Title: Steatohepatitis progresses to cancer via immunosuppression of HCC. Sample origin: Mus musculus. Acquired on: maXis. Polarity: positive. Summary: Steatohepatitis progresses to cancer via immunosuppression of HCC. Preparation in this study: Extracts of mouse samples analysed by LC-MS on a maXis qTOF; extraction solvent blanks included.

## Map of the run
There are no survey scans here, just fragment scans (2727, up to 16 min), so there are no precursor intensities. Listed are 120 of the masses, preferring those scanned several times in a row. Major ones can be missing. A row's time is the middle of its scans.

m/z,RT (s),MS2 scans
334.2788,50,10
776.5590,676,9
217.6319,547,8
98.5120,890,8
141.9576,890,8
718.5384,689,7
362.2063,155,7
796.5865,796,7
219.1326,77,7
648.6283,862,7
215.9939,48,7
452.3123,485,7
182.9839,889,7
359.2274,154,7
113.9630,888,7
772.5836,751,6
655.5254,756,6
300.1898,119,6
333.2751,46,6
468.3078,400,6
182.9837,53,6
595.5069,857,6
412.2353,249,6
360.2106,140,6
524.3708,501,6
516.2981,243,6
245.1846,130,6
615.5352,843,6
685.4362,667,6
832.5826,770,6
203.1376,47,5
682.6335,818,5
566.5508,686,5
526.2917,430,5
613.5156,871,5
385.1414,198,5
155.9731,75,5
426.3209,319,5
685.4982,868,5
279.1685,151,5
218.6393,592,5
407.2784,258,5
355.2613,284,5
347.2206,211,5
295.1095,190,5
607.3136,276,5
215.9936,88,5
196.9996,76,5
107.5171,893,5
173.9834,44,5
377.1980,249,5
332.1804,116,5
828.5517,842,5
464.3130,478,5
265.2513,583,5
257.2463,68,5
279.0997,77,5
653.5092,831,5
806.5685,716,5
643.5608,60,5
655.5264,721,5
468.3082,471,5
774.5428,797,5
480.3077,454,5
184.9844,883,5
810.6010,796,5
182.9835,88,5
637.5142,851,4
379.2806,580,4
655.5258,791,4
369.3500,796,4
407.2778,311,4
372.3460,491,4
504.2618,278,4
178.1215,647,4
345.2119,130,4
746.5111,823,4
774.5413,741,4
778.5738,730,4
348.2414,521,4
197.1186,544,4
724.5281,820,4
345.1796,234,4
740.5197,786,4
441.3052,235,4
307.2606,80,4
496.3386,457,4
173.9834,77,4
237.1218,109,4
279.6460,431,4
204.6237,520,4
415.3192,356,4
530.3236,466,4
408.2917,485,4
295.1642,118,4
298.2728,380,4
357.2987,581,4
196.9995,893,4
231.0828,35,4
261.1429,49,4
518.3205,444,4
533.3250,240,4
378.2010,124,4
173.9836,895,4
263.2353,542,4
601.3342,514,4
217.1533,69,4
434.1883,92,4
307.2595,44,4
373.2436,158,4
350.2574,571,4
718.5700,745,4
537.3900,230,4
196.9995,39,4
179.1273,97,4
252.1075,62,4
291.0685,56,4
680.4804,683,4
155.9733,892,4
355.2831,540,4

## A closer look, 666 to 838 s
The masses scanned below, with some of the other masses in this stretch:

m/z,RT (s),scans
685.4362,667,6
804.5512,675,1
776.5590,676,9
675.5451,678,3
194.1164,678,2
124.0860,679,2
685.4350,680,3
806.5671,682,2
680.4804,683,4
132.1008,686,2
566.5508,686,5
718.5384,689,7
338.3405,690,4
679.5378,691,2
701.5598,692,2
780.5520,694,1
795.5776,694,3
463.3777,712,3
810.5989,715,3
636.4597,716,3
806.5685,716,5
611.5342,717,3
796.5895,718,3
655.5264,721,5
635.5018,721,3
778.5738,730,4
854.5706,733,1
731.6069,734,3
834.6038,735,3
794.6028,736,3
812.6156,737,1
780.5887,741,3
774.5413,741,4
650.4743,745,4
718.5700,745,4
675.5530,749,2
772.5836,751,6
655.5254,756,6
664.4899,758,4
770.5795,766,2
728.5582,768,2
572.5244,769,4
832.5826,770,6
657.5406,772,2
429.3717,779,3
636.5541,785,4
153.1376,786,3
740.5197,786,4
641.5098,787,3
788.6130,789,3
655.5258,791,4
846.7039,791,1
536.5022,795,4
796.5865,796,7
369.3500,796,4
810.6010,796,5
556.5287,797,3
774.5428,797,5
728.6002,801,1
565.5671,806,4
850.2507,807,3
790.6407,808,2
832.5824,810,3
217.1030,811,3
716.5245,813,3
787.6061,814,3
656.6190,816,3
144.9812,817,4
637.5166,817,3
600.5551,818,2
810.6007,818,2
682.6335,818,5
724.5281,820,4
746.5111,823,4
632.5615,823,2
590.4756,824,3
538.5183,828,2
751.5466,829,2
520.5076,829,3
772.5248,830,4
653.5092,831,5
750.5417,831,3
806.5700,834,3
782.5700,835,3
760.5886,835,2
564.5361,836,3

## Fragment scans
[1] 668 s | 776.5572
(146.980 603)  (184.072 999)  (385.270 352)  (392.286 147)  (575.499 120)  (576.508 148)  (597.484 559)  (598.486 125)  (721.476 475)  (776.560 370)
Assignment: Tentative composition C45H79NO7P+.
Annotated peaks:
  184.072 C5H15NO4P+
  575.499 C37H67O4+
  776.560 precursor

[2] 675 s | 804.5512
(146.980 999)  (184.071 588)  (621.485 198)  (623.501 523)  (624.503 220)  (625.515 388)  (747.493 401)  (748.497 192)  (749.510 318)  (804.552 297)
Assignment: Tentative composition C46H79NO8P+. Class: Glycerophospholipids. A better scan would help confirm this.
Annotated peaks:
  184.071 C5H15NO4P+
  747.493 C43H72O8P+ (C3H7N lost)
  749.510 C43H74O8P+ (C3H5N lost)
  804.552 precursor

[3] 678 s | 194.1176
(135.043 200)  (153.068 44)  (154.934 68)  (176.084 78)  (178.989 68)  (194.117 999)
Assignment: Ion formula C11H16NO2+; adduct and structure open.

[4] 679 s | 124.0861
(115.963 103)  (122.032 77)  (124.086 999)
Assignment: Tentative composition C6H10N3+. A better scan would help confirm this.

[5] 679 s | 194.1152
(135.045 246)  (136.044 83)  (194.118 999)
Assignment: Tentative composition C11H16NO2+. A better scan would help confirm this.

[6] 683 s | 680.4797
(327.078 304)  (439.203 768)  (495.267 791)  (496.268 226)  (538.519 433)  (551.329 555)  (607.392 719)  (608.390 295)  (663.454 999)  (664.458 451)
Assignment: [M+NH4]+ of C42H63O4P, probably Tris(2,4-di-tert-butylphenyl)phosphate, CC(C)(C)c1ccc(OP(=O)(Oc2ccc(C(C)(C)C)cc2C(C)(C)C)Oc2ccc(C(C)(C)C)cc2C(C)(C)C)c(C(C)(C)C)c1.
Chance of each structure for C42H63O4P [M+NH4]+:
  Tris(2,4-di-tert-butylphenyl)phosphate, CC(C)(C)c1ccc(OP(=O)(Oc2ccc(C(C)(C)C)cc2C(C)(C)C)Oc2ccc(C(C)(C)C)cc2C(C)(C)C)c(C(C)(C)C)c1: 82%
  other: 18%
Annotated peaks:
  439.203 C26H32O4P+
  495.267 C30H40O4P+
  551.329 C34H48O4P+
  607.392 C38H56O4P+ (C4H11N lost)
  663.454 C42H64O4P+ (NH3 lost)

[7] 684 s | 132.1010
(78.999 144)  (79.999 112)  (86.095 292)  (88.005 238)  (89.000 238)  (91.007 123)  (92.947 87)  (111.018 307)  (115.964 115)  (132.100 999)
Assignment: C6H14NO2+; most likely C6H13NO2 as [M+H]+. No structure assigned.

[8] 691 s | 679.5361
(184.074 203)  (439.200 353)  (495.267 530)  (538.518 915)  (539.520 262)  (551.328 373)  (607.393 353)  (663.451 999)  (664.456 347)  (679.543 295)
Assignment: Tentative composition C36H76N2O7P+. Much of the strong signal is not assigned to this ion.

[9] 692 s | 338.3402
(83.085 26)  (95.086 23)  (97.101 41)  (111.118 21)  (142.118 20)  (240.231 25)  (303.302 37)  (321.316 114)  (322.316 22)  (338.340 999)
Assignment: A weak lead: FA 22:1 amide, C22H43NO, [M+H]+.
Annotated peaks:
  83.085 C6H11+
  97.101 C7H13+
  111.118 C8H15+
  240.231 C15H30NO+ (C7H14 lost)
  303.302 C22H39+ (H2O + NH3 lost)
  321.316 C22H41O+ (NH3 lost)
  338.340 precursor

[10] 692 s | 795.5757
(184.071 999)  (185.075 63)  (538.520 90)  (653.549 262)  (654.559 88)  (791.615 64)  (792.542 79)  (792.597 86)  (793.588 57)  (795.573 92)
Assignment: Tentative composition C45H81NO8P+. What was isolated is the M+1 isotope of that ion.

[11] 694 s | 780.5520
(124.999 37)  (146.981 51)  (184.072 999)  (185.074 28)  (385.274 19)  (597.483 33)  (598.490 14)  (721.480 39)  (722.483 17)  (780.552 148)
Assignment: C44H79NO8P+; most likely C44H78NO8P as [M+H]+. No structure assigned. Class: Glycerophospholipids.
Annotated peaks:
  184.072 C5H15NO4P+
  780.552 precursor

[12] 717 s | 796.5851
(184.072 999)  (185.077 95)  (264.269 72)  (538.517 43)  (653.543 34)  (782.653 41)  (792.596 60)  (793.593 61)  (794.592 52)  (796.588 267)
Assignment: Tentative composition C45H83NO8P+.
Annotated peaks:
  184.072 C5H15NO4P+
  264.269 C18H34N+
  538.517 C34H68NO3+
  796.588 precursor

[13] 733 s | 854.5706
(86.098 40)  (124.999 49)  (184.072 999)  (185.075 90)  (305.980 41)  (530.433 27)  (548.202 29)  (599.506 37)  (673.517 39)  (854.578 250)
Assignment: Lipid PC 42:10 (C50H80NO8P, [M+H]+); chains and positions are not fixed.
Annotated peaks:
  124.999 C2H6O4P+
  184.072 C5H15NO4P+

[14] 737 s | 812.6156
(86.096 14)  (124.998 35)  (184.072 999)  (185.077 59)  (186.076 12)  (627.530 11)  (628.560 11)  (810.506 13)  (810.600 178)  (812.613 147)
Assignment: Lipid: PC 38:3 (C46H86NO8P, [M+H]+).
Annotated peaks:
  184.072 C5H15NO4P+
  812.613 precursor

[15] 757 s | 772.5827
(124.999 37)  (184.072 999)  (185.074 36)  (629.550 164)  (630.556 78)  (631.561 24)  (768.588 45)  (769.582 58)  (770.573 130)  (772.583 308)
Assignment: Ion formula C43H83NO8P+; adduct and structure open. Class: Glycerophospholipids.
Annotated peaks:
  184.072 C5H15NO4P+
  629.550 C41H73O4+
  630.556 C37H77NO4P+
  772.583 precursor

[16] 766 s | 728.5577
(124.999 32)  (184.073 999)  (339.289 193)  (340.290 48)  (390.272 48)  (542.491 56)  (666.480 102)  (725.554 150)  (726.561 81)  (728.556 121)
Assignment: Ion formula C41H79NO7P+; adduct and structure open.
Annotated peaks:
  184.073 C5H15NO4P+
  339.289 C21H39O3+
  390.272 C20H41NO4P+
  542.491 C36H64NO2+
  666.480 C38H69NO6P+
  728.556 precursor

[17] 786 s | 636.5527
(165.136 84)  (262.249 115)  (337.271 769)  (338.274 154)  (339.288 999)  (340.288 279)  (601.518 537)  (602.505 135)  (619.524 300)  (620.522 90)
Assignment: Fragments are those of a diacylglycerol. Mass fits DG 18:1_18:2, C39H70O5, as [M+NH4]+.
Annotated peaks:
  337.271 C21H37O3+
  339.288 C21H39O3+
  601.518 C39H69O4+ (H2O + NH3 lost)
  619.524 C39H71O5+ (NH3 lost)
  620.522 C38H70NO5+ (CH4 lost)

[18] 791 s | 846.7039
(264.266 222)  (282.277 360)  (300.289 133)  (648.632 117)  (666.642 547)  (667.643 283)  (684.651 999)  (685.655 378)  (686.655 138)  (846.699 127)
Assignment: C48H96NO10+; most likely C48H95NO10 as [M+H]+. No structure assigned.
Annotated peaks:
  264.266 C18H34N+
  282.277 C18H36NO+
  300.289 C18H38NO2+
  684.651 C42H86NO5+
  846.699 precursor

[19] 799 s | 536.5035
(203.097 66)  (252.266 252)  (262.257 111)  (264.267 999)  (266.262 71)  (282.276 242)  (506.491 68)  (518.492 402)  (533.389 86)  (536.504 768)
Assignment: ceramide; Cer 18:1;O2/16:1; C34H65NO3; [M+H]+.
Annotated peaks:
  252.266 C17H34N+
  264.267 C18H34N+
  282.276 C18H36NO+
  506.491 C33H64NO2+ (CH2O lost)
  518.492 C34H64NO2+ (H2O lost)
  536.504 precursor

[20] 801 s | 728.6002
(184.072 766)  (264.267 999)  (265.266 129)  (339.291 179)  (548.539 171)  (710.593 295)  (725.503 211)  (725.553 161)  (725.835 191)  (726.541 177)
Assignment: [M+H]+ of HexCer 18:1;O2/18:0, C42H81NO8 (rule-based lipid annotation).
Annotated peaks:
  264.267 C18H34N+
  548.539 C36H70NO2+
  710.593 C42H80NO7+ (H2O lost)

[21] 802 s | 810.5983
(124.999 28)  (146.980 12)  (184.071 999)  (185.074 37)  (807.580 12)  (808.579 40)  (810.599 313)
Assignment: Ion formula C44H86NNaO8P+; adduct and structure open. Another ion of the same compound would help confirm this.

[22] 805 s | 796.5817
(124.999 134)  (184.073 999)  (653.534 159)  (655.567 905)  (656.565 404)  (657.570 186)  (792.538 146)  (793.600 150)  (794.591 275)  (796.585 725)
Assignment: Ion formula C45H83NO8P+; adduct and structure open.
Annotated peaks:
  124.999 C2H6O4P+
  184.073 C5H15NO4P+
  655.567 C43H75O4+
  796.585 precursor

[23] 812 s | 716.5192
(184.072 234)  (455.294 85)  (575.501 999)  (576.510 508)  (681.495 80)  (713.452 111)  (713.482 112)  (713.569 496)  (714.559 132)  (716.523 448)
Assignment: Ion formula C39H75NO8P+; adduct and structure open.
Annotated peaks:
  184.072 C5H15NO4P+
  455.294 C25H44O5P+
  575.501 C37H67O4+
  576.510 C33H71NO4P+
  716.523 precursor

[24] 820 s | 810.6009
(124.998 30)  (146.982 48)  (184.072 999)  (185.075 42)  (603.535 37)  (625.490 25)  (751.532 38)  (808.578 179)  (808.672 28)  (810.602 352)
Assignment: C46H85NO8P+; most likely C46H84NO8P as [M+H]+. No structure assigned. Class: Glycerophospholipids.
Annotated peaks:
  184.072 C5H15NO4P+
  810.602 precursor

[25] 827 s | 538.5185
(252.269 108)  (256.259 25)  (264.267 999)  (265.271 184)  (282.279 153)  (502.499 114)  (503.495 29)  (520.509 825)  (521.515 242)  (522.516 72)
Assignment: ceramide; Cer 18:1;O2/16:0; C34H67NO3; [M+H]+.
Annotated peaks:
  252.269 C17H34N+
  264.267 C18H34N+
  282.279 C18H36NO+
  502.499 C34H64NO+ (2 H2O lost)
  520.509 C34H66NO2+ (H2O lost)

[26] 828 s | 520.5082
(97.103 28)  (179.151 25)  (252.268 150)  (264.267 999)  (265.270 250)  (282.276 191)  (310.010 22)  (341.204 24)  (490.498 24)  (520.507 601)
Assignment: Appears at about the same time as scan 25, and together they fit one molecule, C34H67NO3, as [M+H]+ there and [M+H-H2O]+ here. So this ion is probably C34H66NO2+.
Annotated peaks:
  252.268 C17H34N+
  264.267 C18H34N+
  282.276 C18H36NO+
  520.507 precursor

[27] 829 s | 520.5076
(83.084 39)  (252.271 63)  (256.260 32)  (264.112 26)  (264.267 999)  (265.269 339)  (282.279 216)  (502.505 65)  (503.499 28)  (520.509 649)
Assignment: Comes out with scan 25, and together they fit one molecule, C34H67NO3, as [M+H]+ there and [M+H-H2O]+ here. That would make the ion C34H66NO2+.
Annotated peaks:
  264.267 C18H34N+
  282.279 C18H36NO+
  520.509 precursor

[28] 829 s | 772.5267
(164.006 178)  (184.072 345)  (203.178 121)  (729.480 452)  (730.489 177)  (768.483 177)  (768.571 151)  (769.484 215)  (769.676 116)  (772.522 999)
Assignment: Likely the lipid PE O-38:6 (C43H76NO7P, [M+Na]+). Another ion of the same compound would help confirm this.
Annotated peaks:
  164.006 C2H8NNaO4P+
  203.178 C15H23+
  729.480 C41H71NaO7P+ (C2H5N lost)
  772.522 precursor

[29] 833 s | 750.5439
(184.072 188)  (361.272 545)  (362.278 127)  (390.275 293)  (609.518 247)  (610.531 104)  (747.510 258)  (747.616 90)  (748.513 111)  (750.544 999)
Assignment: Comes out with scan 28, and together they fit one molecule, C43H76NO7P, as [M+Na]+ there and [M+H]+ here. So this ion is probably C43H77NO7P+.
Annotated peaks:
  184.072 C5H15NO4P+
  361.272 C23H37O3+
  362.278 C19H41NO3P+
  610.531 C37H73NO3P+
  750.544 precursor

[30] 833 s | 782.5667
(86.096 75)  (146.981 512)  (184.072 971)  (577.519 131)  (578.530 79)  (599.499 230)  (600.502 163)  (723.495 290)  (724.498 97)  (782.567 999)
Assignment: Ion formula C42H82NNaO8P+; adduct and structure open. Class: Glycerophospholipids.
Annotated peaks:
  86.096 C5H12N+
  146.981 C2H5NaO4P+
  578.530 C40H68NO+
  600.502 C33H72NNaO4P+
  723.495 C39H73NaO8P+ (C3H9N lost)
  782.567 precursor

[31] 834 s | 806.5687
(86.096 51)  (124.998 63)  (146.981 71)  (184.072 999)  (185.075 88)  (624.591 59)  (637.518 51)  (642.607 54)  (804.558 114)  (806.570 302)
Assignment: Likely the lipid PC 38:6 (C46H80NO8P, [M+H]+).
Annotated peaks:
  86.096 C5H12N+
  124.998 C2H6O4P+
  184.072 C5H15NO4P+
  806.570 precursor

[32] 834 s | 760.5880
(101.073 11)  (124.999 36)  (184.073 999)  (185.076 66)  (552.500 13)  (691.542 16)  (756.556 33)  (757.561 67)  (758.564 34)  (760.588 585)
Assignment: C42H83NO8P+; most likely C42H82NO8P as [M+H]+. No structure assigned. Class: Glycerophospholipids.
Annotated peaks:
  184.073 C5H15NO4P+
  760.588 precursor

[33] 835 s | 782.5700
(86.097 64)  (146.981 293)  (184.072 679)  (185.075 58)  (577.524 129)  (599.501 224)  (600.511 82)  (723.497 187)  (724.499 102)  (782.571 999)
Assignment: C42H82NO8P, [M+Na]+: PC 34:1 or an isomer (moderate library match).
Annotated peaks:
  86.097 C5H12N+
  146.981 C2H5NaO4P+
  782.571 precursor

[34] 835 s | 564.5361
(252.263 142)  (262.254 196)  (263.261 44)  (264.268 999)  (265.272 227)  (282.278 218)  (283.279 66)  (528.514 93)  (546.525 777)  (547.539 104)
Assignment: Fragments are those of a ceramide. Mass fits Cer 18:1;O2/18:1, C36H69NO3, as [M+H]+.
Annotated peaks:
  262.254 C18H32N+
  264.268 C18H34N+
  282.278 C18H36NO+
  528.514 C36H66NO+ (2 H2O lost)
  546.525 C36H68NO2+ (H2O lost)

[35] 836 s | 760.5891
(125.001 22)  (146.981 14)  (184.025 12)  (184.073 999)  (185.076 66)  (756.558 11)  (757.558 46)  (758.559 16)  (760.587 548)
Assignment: C42H83NO8P+; most likely C42H82NO8P as [M+H]+. No structure assigned. Class: Glycerophospholipids.
Annotated peaks:
  184.073 C5H15NO4P+
  760.587 precursor

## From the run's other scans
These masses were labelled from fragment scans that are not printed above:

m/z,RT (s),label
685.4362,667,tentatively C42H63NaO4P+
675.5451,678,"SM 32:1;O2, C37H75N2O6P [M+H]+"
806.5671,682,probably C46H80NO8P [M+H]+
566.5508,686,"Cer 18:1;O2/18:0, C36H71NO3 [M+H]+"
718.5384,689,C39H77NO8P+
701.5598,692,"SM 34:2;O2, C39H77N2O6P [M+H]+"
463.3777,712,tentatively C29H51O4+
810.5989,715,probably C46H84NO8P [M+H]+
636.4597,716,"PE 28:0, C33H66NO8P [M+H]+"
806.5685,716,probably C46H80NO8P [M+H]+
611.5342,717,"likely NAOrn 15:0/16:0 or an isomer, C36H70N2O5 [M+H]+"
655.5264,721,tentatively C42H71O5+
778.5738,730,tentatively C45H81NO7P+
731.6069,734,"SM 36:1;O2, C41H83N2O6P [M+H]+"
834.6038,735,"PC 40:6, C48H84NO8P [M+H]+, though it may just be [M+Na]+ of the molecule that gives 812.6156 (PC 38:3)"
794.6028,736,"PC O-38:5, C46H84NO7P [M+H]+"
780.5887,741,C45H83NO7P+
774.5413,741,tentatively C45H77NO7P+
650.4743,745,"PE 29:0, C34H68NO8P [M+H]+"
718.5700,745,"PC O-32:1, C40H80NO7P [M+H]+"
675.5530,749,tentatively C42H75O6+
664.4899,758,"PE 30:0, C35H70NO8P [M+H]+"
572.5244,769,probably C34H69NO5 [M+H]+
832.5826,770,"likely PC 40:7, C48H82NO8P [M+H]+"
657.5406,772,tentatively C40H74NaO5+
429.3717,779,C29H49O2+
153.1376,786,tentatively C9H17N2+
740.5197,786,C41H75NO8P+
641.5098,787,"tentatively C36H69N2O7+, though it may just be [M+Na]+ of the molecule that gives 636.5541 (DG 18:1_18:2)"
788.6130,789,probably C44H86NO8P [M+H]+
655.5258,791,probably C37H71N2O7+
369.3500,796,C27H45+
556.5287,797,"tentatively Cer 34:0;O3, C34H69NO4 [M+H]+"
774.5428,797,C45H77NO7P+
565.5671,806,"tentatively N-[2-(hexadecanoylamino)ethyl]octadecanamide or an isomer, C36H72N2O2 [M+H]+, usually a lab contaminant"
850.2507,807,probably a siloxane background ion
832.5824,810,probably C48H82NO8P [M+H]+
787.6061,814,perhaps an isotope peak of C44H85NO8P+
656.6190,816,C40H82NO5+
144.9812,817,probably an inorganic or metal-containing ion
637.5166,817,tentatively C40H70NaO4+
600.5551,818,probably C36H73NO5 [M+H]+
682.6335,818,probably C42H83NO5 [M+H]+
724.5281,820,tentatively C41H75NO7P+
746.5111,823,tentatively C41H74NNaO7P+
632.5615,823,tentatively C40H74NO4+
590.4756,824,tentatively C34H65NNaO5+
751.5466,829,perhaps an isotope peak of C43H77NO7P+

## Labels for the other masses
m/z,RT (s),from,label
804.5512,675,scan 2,tentatively C46H79NO8P+
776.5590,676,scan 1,tentatively C45H79NO7P+
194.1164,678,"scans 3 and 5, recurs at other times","probably C11H16NO2+ (perhaps background, or a peak's tail)"
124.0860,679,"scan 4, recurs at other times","tentatively C6H10N3+ (perhaps background, or a peak's tail)"
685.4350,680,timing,"probably [M+Na]+ of the molecule that gives 680.4804 (likely Tris(2,4-di-tert-butylphenyl)phosphate), usually a lab contaminant"
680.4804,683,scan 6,"likely Tris(2,4-di-tert-butylphenyl)phosphate, C42H63O4P [M+NH4]+, usually a lab contaminant"
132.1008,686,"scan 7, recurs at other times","probably C6H13NO2 [M+H]+ (perhaps background, or a peak's tail)"
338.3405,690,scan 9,"tentatively FA 22:1 amide, C22H43NO [M+H]+, usually a lab contaminant"
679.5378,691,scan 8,tentatively C36H76N2O7P+ (the spectrum may be mixed)
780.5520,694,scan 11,probably C44H78NO8P [M+H]+
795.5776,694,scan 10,perhaps an isotope peak of C45H81NO8P+
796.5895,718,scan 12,tentatively C45H83NO8P+
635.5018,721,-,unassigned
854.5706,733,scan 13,"PC 42:10, C50H80NO8P [M+H]+"
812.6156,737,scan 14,"PC 38:3, C46H86NO8P [M+H]+"
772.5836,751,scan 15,C43H83NO8P+
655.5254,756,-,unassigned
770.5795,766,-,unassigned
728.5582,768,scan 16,C41H79NO7P+
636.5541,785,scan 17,"DG 18:1_18:2, C39H70O5 [M+NH4]+"
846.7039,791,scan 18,probably C48H95NO10 [M+H]+
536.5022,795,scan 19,"Cer 18:1;O2/16:1, C34H65NO3 [M+H]+"
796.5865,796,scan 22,C45H83NO8P+
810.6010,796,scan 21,probably C44H86NNaO8P+
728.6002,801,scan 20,"HexCer 18:1;O2/18:0, C42H81NO8 [M+H]+"
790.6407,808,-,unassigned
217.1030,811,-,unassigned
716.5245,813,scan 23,C39H75NO8P+
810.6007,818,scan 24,probably C46H84NO8P [M+H]+
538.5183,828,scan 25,"Cer 18:1;O2/16:0, C34H67NO3 [M+H]+"
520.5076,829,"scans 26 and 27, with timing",probably [M+H-H2O]+ of the molecule that gives 538.5183 (Cer 18:1;O2/16:0)
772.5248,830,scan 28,"likely PE O-38:6, C43H76NO7P [M+Na]+"
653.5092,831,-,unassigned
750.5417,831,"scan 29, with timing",probably [M+H]+ of the molecule that gives 772.5248 (likely PE O-38:6)
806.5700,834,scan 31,"likely PC 38:6, C46H80NO8P [M+H]+"
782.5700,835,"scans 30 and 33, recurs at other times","tentatively PC 34:1 or an isomer, C42H82NO8P [M+Na]+ (perhaps background, or a peak's tail)"
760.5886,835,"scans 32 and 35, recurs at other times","probably C42H82NO8P [M+H]+ (perhaps background, or a peak's tail)"
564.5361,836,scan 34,"Cer 18:1;O2/18:1, C36H69NO3 [M+H]+"

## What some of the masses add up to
- At 683 s, 2 masses probably come from one molecule, likely Tris(2,4-di-tert-butylphenyl)phosphate (C42H63O4P), usually a lab contaminant: 680.4804 [M+NH4]+ and 685.4350 [M+Na]+.
- At 828 s, 2 masses probably come from one molecule, Cer 18:1;O2/16:0 (C34H67NO3): 538.5183 [M+H]+ and 520.5076 [M+H-H2O]+.
- At 830 s, 2 masses probably come from one molecule, likely PE O-38:6 (C43H76NO7P): 772.5248 [M+Na]+ and 750.5417 [M+H]+.